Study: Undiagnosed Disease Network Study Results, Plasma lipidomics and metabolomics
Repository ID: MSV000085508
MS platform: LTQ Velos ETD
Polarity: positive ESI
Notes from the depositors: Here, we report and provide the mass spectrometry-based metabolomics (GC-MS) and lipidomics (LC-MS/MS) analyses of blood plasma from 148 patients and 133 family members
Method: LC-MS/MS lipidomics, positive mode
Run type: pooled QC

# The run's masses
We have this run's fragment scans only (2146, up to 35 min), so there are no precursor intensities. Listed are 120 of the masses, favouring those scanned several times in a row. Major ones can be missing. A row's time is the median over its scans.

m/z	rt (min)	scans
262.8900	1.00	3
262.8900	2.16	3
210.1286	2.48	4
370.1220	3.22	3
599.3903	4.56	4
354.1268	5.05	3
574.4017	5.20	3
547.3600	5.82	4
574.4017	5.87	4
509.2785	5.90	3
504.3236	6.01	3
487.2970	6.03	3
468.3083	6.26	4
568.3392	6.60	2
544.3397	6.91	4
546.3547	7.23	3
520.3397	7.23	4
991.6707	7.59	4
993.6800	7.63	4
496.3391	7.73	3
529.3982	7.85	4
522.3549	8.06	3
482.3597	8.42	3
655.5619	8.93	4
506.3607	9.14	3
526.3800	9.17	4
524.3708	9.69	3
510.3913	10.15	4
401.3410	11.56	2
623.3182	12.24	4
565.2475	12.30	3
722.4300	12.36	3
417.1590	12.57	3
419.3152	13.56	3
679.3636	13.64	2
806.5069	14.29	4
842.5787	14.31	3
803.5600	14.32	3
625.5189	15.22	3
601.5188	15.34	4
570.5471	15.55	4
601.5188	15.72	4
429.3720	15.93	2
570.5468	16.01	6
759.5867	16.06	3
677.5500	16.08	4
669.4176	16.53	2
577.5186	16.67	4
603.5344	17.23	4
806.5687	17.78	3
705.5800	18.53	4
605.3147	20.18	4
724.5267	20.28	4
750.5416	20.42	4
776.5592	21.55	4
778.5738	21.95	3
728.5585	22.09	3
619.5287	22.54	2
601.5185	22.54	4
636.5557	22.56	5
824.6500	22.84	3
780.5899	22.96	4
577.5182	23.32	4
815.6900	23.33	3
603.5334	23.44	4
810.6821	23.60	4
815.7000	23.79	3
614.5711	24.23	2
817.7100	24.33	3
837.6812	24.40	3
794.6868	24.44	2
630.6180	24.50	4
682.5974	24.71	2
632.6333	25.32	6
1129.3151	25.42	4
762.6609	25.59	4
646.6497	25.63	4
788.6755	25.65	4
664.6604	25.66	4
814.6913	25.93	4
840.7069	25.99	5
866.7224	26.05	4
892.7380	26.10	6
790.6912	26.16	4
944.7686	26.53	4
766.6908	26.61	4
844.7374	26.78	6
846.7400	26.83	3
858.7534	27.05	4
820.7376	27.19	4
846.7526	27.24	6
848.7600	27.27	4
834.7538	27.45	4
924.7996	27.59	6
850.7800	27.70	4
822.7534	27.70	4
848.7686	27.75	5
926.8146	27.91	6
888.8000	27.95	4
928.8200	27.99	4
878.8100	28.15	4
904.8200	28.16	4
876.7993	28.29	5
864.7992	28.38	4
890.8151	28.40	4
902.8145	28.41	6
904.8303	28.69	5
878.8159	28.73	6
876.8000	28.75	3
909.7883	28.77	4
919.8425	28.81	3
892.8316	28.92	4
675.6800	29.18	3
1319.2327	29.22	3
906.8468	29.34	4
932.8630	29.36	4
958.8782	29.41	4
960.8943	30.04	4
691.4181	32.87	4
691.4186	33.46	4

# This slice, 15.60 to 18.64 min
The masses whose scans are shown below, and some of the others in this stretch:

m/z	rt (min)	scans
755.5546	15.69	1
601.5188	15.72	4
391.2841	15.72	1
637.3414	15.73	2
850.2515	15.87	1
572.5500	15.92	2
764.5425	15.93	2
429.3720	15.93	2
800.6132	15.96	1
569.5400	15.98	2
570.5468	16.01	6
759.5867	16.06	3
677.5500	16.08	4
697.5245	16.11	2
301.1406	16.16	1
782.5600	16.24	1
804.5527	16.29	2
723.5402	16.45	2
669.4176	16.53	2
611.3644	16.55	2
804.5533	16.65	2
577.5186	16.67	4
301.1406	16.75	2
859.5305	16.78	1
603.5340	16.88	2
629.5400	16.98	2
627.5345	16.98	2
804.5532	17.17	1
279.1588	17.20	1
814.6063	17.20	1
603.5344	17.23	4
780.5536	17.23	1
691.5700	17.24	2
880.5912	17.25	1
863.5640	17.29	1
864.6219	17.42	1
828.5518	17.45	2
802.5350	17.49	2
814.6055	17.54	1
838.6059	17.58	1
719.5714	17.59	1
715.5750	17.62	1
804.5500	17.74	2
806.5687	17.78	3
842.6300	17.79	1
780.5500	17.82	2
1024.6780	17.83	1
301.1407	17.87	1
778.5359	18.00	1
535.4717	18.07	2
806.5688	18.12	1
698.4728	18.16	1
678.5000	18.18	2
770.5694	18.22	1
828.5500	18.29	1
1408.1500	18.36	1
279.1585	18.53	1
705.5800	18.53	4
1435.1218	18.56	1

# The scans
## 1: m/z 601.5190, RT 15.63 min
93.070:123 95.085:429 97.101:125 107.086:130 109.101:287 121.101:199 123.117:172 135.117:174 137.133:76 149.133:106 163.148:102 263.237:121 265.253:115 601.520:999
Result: Likely formula C39H70O5 ([M+H-H2O]+, ion C39H69O4+). Confidence 0.83.
Peak formulas, by exact mass:
601.520: C39H69O4+ (precursor)
265.253: C18H33O+
263.237: C18H31O+
163.148: C12H19+
149.133: C11H17+
137.133: C10H17+
135.117: C10H15+
123.117: C9H15+
121.101: C9H13+
109.101: C8H13+
107.086: C8H11+
97.101: C7H13+
95.085: C7H11+
93.070: C7H9+

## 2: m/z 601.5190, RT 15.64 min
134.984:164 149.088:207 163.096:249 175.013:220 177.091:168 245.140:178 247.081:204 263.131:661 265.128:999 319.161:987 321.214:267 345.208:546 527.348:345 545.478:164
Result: Best ion formula, uncertain: C39H69O4+. A better scan would help confirm this. Much of the strong signal is not assigned to this ion.

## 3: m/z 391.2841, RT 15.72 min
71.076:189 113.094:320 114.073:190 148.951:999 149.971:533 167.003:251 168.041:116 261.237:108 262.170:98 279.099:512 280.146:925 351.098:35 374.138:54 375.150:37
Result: Best ion formula, uncertain: C24H39O4+. A better scan would help confirm this. Much of the strong signal is not assigned to this ion.

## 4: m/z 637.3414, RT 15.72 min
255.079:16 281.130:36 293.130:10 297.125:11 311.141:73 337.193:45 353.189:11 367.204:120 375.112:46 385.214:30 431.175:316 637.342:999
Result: Tentative formulas, best first: C34H55O7P2+ 0.46. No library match.

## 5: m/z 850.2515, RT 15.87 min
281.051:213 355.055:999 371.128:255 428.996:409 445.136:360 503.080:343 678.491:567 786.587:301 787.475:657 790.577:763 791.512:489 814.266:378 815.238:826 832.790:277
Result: Reads as siloxane background ion. A better scan would help confirm this. Confidence 0.93.

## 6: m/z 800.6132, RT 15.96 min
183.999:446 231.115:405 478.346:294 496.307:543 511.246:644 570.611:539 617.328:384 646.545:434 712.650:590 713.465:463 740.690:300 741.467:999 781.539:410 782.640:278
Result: Best ion formula, uncertain: C45H87NO8P+. A better scan would help confirm this.

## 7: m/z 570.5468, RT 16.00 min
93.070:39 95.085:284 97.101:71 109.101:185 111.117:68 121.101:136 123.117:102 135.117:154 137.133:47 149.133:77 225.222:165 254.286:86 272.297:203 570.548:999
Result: Small ions: 149.133 C11H17+, 137.133 C10H17+, 135.117 C10H15+, 123.117 C9H15+, 121.101 C9H13+, 111.117 C8H15+, 109.101 C8H13+, 97.101 C7H13+, 95.085 C7H11+, 93.070 C7H9+. Formula: undetermined. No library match.

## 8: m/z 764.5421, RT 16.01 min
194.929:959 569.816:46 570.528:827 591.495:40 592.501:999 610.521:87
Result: Best ion formula, uncertain: C40H79NO10P+. A better scan would help confirm this.

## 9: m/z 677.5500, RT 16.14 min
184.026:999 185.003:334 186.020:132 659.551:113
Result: Best ion formula, uncertain: C37H76N2O6P+. What was isolated is the M+2 isotope of that ion.

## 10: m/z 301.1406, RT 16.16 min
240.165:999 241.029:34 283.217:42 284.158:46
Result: Ion formula C16H22NaO4+; adduct and structure open. This ion alone may not settle the call. Much of the strong signal is not assigned to this ion.

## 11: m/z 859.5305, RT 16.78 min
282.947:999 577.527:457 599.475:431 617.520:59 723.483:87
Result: Likely the lipid PI 34:1 (C43H81O13P, [M+Na]+). Confidence 0.73.
Peak formulas, by exact mass:
599.475: C33H69NaO5P+
282.947: C4H5NaO11P+

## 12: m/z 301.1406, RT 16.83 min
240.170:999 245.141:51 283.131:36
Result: Ion formula C16H22NaO4+; adduct and structure open. This ion alone may not settle the call. Much of the strong signal is not assigned to this ion.

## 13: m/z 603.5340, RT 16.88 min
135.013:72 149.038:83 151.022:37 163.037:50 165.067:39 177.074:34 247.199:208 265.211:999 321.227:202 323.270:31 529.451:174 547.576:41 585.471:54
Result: Best ion formula, uncertain: C39H71O4+. Much of the strong signal is not assigned to this ion.

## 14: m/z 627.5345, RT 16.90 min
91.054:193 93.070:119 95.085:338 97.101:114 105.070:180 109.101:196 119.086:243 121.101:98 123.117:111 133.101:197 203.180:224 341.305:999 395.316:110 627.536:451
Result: Best ion formula, uncertain: C41H71O4+.
Peak formulas, by exact mass:
627.536: C41H71O4+ (precursor)
395.316: C24H43O4+
341.305: C21H41O3+
203.180: C15H23+
133.101: C10H13+
123.117: C9H15+
121.101: C9H13+
119.086: C9H11+
109.101: C8H13+
105.070: C8H9+
97.101: C7H13+
95.085: C7H11+
93.070: C7H9+
91.054: C7H7+

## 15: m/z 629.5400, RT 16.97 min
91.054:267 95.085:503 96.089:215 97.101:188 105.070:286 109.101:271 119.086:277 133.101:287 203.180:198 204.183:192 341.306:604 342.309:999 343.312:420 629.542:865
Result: Best ion formula, uncertain: C41H71O4+. What was isolated is the M+2 isotope of that ion. Confidence 0.81.

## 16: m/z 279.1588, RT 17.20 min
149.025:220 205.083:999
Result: Ion formula C16H23O4+; adduct and structure open. Much of the strong signal is not assigned to this ion.

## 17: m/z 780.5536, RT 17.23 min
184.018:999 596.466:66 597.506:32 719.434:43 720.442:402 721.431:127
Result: Best ion formula, uncertain: C44H79NO8P+. A better scan would help confirm this. Much of the strong signal is not assigned to this ion.

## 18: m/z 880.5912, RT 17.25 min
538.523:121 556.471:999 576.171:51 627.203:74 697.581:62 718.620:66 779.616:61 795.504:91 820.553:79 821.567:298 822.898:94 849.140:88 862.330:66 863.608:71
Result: A weak lead: PI 36:2, C45H83O13P, [M+NH4]+. A better scan would help confirm this. Confidence 0.68.
Peak formulas, by exact mass:
795.504: C40H76O13P+ (loss of C5H11N)
718.620: C41H84NO8+ (loss of C4H3O5P)

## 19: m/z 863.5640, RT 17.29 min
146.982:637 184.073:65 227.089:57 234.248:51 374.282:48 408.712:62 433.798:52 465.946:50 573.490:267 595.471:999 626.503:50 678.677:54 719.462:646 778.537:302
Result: Likely formula C45H83O13P ([M+H]+, ion C45H84O13P+). A better scan would help confirm this. Confidence 0.71.
Peak formulas, by exact mass:
595.471: C32H68O7P+
573.490: C37H65O4+

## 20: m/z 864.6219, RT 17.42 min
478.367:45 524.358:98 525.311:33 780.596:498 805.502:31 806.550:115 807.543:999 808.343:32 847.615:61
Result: Best ion formula, uncertain: C46H90NO11S+. A better scan would help confirm this. Much of the strong signal is not assigned to this ion.

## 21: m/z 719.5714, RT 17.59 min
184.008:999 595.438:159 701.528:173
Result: A weak lead: SM 34:1;O3, C39H79N2O7P, [M+H]+. A better scan would help confirm this. Confidence 0.56.

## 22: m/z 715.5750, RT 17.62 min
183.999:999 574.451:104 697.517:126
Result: Ion formula C40H80N2O6P+; adduct and structure open. A better scan would help confirm this.

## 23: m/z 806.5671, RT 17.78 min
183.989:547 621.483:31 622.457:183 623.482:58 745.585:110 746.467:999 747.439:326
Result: Best ion formula, uncertain: C46H81NO8P+. Much of the strong signal is not assigned to this ion.

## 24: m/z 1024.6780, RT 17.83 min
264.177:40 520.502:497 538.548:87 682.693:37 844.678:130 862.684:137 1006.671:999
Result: [M+H]+ of C52H97NO18; a weak lead is iGb3Cer d18:1/16:0, CCCCCCCCCCCCCC=CC(O)C(COC1OC(CO)C(OC2OC(CO)C(O)C(OC3OC(CO)C(O)C(O)C3O)C2O)C(O)C1O)NC(=O)CCCCCCCCCCCCCCC or something close to it. Confidence 0.51.
Peak formulas, by exact mass:
1006.671: C52H96NO17+ (loss of H2O)

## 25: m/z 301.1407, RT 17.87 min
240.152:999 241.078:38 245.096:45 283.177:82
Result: Best ion formula, uncertain: C16H22NaO4+. A better scan would help confirm this. Much of the strong signal is not assigned to this ion.

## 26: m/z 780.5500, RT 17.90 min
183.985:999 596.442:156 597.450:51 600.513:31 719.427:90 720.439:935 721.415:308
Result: Best ion formula, uncertain: C44H79NO8P+. Much of the strong signal is not assigned to this ion.

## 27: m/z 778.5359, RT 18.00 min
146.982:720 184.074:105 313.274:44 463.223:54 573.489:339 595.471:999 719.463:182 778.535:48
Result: Best ion formula, uncertain: C42H78NNaO8P+. Confidence 0.51.
Peak formulas, by exact mass:
778.535: C42H78NNaO8P+ (precursor)
719.463: C39H69NaO8P+ (loss of C3H9N)
573.489: C37H65O4+
463.223: C23H37NaO6P+
313.274: C19H37O3+
146.982: C2H5NaO4P+

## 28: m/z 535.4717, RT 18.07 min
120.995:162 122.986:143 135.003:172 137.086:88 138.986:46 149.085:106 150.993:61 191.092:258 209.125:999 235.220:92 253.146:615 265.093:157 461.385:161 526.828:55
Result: Ion formula C34H63O4+; adduct and structure open. A better scan would help confirm this. Much of the strong signal is not assigned to this ion.

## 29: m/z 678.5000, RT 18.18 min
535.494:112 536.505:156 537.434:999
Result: Best ion formula, uncertain: C44H69ClNO2+. A better scan would help confirm this. Confidence 0.70.
Peak formulas, by exact mass:
537.434: C33H60ClNO2+•

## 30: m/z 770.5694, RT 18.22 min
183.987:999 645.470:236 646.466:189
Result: Best ion formula, uncertain: C43H81NO8P+. A better scan would help confirm this.

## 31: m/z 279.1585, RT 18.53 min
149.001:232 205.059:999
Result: Ion formula C16H23O4+; adduct and structure open. A better scan would help confirm this. Much of the strong signal is not assigned to this ion.

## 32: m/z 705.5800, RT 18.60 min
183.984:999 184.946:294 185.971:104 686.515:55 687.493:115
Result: Best ion formula, uncertain: C40H82O7P+. A better scan would help confirm this. Much of the strong signal is not assigned to this ion.

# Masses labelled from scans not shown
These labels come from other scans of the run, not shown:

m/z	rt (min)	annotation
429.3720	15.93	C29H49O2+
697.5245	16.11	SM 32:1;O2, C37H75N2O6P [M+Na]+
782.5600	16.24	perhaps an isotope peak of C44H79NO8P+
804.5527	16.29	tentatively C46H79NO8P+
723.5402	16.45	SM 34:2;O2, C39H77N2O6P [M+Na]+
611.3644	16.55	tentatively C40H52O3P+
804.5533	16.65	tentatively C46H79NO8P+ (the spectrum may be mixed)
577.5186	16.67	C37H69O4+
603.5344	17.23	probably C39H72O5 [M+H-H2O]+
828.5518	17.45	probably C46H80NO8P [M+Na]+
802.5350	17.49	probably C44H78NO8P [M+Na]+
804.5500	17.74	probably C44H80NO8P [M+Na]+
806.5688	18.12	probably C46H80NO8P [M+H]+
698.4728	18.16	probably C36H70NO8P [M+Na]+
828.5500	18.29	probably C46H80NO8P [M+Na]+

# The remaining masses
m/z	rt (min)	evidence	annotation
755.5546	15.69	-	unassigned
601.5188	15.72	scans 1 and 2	probably C39H70O5 [M+H-H2O]+
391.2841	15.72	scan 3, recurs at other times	tentatively C24H39O4+ (the spectrum may be mixed) (perhaps background, or a peak's tail)
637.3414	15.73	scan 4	unassigned
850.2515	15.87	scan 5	probably a siloxane background ion
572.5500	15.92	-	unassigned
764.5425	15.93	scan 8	tentatively C40H79NO10P+
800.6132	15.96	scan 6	tentatively C45H87NO8P+
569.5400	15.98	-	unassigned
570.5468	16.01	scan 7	unassigned
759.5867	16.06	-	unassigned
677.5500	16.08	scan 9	perhaps an isotope peak of C37H76N2O6P+
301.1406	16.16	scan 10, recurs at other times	probably C16H22NaO4+ (the spectrum may be mixed) (perhaps background, or a peak's tail)
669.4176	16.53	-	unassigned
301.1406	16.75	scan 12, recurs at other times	probably C16H22NaO4+ (the spectrum may be mixed) (perhaps background, or a peak's tail)
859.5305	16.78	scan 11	likely PI 34:1, C43H81O13P [M+Na]+
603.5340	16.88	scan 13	tentatively C39H71O4+ (the spectrum may be mixed)
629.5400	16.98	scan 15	perhaps an isotope peak of C41H71O4+
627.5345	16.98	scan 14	tentatively C41H71O4+
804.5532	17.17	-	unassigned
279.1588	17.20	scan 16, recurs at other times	probably C16H23O4+ (the spectrum may be mixed) (perhaps background, or a peak's tail)
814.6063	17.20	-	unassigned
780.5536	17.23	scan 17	tentatively C44H79NO8P+ (the spectrum may be mixed)
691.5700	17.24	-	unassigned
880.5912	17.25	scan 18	tentatively PI 36:2, C45H83O13P [M+NH4]+
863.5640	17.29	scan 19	probably C45H83O13P [M+H]+
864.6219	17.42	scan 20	tentatively C46H90NO11S+ (the spectrum may be mixed)
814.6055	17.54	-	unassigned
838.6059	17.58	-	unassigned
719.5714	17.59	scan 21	tentatively SM 34:1;O3, C39H79N2O7P [M+H]+
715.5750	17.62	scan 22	probably C40H80N2O6P+
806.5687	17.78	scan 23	tentatively C46H81NO8P+ (the spectrum may be mixed)
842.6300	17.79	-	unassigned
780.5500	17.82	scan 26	tentatively C44H79NO8P+ (the spectrum may be mixed)
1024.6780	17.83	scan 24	tentatively iGb3Cer d18:1/16:0 or an isomer, C52H97NO18 [M+H]+
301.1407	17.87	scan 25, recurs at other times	tentatively C16H22NaO4+ (the spectrum may be mixed) (perhaps background, or a peak's tail)
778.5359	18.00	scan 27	tentatively C42H78NNaO8P+
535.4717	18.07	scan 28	probably C34H63O4+ (the spectrum may be mixed)
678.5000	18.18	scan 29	tentatively C44H69ClNO2+
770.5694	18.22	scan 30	tentatively C43H81NO8P+
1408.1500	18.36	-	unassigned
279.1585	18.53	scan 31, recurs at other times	probably C16H23O4+ (the spectrum may be mixed) (perhaps background, or a peak's tail)
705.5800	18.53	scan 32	tentatively C40H82O7P+ (the spectrum may be mixed)
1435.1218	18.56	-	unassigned